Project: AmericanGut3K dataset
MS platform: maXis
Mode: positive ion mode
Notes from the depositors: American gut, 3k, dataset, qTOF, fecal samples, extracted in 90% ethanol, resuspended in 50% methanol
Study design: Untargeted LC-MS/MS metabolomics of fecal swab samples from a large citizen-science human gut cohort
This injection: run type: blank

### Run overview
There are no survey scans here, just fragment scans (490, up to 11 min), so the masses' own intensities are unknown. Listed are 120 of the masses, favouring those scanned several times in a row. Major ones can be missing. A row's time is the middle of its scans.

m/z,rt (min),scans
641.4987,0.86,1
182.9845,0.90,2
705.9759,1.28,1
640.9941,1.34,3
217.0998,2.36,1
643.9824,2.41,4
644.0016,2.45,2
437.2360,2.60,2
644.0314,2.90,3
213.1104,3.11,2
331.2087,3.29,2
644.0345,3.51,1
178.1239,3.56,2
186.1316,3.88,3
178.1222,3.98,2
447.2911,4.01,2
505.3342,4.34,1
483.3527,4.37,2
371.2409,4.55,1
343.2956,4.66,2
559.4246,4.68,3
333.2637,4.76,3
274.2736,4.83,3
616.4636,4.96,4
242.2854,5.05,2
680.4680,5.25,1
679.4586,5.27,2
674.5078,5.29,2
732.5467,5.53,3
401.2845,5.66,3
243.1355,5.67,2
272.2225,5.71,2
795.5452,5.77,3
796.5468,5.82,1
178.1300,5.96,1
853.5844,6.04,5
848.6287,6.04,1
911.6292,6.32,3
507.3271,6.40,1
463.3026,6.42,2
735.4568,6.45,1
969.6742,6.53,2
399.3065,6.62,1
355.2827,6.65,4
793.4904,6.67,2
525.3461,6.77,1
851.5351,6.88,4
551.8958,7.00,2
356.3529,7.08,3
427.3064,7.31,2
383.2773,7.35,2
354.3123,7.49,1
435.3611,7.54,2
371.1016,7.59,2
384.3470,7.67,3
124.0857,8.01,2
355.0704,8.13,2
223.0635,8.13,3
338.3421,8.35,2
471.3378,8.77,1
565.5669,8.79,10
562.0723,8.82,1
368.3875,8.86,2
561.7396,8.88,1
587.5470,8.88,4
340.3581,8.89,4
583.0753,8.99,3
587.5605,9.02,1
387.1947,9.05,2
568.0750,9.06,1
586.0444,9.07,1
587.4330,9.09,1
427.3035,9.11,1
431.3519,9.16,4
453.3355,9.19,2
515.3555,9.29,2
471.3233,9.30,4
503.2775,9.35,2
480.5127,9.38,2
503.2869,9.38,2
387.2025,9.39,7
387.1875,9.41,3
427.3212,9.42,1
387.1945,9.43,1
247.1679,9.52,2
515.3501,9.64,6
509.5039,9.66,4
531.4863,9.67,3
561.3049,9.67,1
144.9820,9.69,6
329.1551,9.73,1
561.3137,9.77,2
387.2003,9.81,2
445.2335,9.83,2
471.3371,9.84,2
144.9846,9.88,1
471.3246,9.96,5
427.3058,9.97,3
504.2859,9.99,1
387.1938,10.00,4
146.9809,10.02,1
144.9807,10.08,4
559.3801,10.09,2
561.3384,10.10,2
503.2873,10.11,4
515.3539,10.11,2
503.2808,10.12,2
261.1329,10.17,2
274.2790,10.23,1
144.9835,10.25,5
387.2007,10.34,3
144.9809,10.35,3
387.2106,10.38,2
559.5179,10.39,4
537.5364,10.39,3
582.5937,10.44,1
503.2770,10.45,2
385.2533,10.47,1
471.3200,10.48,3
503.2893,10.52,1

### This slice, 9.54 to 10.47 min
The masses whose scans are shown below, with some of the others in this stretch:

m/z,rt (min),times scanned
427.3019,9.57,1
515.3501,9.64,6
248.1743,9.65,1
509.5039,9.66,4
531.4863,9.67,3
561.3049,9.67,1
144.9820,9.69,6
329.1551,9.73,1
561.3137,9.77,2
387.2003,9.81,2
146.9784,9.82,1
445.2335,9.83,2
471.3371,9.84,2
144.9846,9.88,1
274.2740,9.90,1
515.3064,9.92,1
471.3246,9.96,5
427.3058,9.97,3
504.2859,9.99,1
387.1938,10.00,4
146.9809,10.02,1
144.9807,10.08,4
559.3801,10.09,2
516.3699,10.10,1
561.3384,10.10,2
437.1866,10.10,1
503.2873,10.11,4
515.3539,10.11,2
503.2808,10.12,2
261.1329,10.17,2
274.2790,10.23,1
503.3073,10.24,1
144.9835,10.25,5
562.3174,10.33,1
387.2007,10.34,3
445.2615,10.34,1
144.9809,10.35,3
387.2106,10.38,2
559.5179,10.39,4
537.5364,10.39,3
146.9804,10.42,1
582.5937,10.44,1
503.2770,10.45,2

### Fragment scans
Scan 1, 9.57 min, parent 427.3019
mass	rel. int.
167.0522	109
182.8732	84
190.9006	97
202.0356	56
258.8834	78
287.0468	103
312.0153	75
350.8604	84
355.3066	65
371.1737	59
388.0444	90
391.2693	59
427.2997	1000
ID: Best ion formula, uncertain: C22H44NaO6+. A better scan would help confirm this.

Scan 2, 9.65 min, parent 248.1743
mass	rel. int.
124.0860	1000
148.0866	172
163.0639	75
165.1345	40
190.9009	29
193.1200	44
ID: Candidate ion formulas, none certain: C14H22N3O+, score 0.46. Small ions: 124.0860 C6H10N3+.

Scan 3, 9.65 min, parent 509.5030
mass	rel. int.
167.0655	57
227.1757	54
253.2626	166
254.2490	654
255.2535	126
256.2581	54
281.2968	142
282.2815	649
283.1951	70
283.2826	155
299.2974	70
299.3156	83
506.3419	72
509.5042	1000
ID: Best ion formula, uncertain: C32H65N2O2+. A better scan would help confirm this.

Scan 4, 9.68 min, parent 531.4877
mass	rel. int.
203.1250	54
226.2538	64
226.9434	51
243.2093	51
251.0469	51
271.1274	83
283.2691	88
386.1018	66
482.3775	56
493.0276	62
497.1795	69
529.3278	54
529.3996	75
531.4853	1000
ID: Best ion formula, uncertain: C32H64N2NaO2+. This ion alone may not settle the call.

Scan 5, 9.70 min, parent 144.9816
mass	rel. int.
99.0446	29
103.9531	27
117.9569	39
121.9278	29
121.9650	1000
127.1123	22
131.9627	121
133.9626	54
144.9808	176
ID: Reads as inorganic or metal-containing ion.

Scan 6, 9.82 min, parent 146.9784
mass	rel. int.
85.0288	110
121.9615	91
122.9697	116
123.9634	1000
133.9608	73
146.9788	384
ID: Reads as inorganic or metal-containing ion.

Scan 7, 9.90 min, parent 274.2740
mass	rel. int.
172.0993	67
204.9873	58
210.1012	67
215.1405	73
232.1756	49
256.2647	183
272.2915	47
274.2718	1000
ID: Ion formula C16H36NO2+; adduct and structure open.

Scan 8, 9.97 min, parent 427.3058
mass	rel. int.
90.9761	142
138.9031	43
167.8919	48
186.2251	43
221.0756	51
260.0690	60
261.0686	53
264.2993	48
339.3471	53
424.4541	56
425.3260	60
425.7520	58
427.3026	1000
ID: Best ion formula, uncertain: C25H39N4O2+. A better scan would help confirm this.

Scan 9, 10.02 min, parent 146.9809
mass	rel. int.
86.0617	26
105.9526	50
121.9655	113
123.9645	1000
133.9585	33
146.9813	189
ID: Reads as inorganic or metal-containing ion.

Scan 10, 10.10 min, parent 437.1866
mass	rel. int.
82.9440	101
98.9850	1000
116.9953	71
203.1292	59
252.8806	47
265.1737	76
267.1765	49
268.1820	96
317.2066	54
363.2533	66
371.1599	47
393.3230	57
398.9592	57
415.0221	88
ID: Candidate ion formulas, none certain: C18H34N2O6PS+, score 0.08.

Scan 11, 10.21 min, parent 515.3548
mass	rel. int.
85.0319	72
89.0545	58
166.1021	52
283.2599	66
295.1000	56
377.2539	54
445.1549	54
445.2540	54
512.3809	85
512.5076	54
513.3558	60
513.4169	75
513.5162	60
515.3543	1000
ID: Best ion formula, uncertain: C28H51O8+. A better scan would help confirm this.

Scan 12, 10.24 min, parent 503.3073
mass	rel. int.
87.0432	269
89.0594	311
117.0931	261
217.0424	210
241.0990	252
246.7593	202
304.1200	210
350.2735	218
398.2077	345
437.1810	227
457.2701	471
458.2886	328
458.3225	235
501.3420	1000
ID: Small ions: 89.0594 C4H9O2+, 87.0432 C4H7O2+.

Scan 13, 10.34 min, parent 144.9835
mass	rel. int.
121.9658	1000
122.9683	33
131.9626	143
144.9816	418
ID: Reads as inorganic or metal-containing ion.

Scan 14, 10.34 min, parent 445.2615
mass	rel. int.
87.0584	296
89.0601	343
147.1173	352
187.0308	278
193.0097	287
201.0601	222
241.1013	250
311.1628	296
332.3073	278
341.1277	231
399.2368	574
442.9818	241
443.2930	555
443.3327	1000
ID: Best ion formula, uncertain: C27H33N4O2+. A better scan would help confirm this.

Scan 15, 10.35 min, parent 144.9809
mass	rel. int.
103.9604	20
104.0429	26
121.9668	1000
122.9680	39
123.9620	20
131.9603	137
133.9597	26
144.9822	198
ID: Reads as inorganic or metal-containing ion.

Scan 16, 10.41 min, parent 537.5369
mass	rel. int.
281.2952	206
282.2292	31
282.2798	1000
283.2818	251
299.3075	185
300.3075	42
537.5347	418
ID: Tentatively N-[2-(hexadecanoylamino)ethyl]hexadecanamide, CCCCCCCCCCCCCCCC(=O)NCCNC(=O)CCCCCCCCCCCCCCC or a related isomer (C34H68N2O2, [M+H]+).
Assigned peaks:
- 281.2952: C18H37N2+
- 282.2798: C18H36NO+
- 537.5347: precursor

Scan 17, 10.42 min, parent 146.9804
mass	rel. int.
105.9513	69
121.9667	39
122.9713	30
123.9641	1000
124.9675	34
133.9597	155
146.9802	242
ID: Reads as inorganic or metal-containing ion.

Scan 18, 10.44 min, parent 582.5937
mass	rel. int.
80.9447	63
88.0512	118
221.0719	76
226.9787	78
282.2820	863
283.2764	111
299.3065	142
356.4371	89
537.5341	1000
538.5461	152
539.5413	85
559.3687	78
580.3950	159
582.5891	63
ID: Best ion formula, uncertain: C36H76N3O2+. A better scan would help confirm this.

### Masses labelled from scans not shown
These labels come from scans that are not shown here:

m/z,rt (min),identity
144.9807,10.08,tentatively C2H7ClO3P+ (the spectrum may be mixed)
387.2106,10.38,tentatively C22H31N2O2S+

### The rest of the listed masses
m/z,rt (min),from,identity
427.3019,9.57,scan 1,tentatively C22H44NaO6+
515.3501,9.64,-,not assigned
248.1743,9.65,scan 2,not assigned
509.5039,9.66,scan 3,tentatively C32H65N2O2+
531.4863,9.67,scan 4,tentatively C32H64N2NaO2+
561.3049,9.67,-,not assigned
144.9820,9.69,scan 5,probably an inorganic or metal-containing ion
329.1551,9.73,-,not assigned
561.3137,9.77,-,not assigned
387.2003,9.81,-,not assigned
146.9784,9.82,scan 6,probably an inorganic or metal-containing ion
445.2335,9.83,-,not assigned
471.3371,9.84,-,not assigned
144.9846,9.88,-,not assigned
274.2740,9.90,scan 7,probably C16H36NO2+
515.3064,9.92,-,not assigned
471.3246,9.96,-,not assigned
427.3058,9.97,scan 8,tentatively C25H39N4O2+
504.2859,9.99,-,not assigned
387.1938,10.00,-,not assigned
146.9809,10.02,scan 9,probably an inorganic or metal-containing ion
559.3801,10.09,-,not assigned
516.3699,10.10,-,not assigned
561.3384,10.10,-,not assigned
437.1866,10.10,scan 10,not assigned
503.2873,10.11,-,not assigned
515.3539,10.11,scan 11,tentatively C28H51O8+
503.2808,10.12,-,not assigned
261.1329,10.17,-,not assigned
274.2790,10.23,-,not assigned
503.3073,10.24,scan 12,not assigned
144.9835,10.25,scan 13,probably an inorganic or metal-containing ion
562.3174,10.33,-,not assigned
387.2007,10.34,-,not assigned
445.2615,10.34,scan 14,tentatively C27H33N4O2+
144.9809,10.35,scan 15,probably an inorganic or metal-containing ion
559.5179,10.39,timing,"probably [M+Na]+ of the molecule that gives 537.5364 (tentatively N-[2-(hexadecanoylamino)ethyl]hexadecanamide or an isomer), usually a lab contaminant"
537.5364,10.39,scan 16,"tentatively N-[2-(hexadecanoylamino)ethyl]hexadecanamide or an isomer, C34H68N2O2 [M+H]+, usually a lab contaminant"
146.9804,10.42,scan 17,probably an inorganic or metal-containing ion
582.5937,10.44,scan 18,tentatively C36H76N3O2+
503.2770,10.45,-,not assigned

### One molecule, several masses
- At 10.39 min, 2 masses probably come from one molecule, tentatively N-[2-(hexadecanoylamino)ethyl]hexadecanamide or an isomer (C34H68N2O2), usually a lab contaminant: 537.5364 [M+H]+ and 559.5179 [M+Na]+.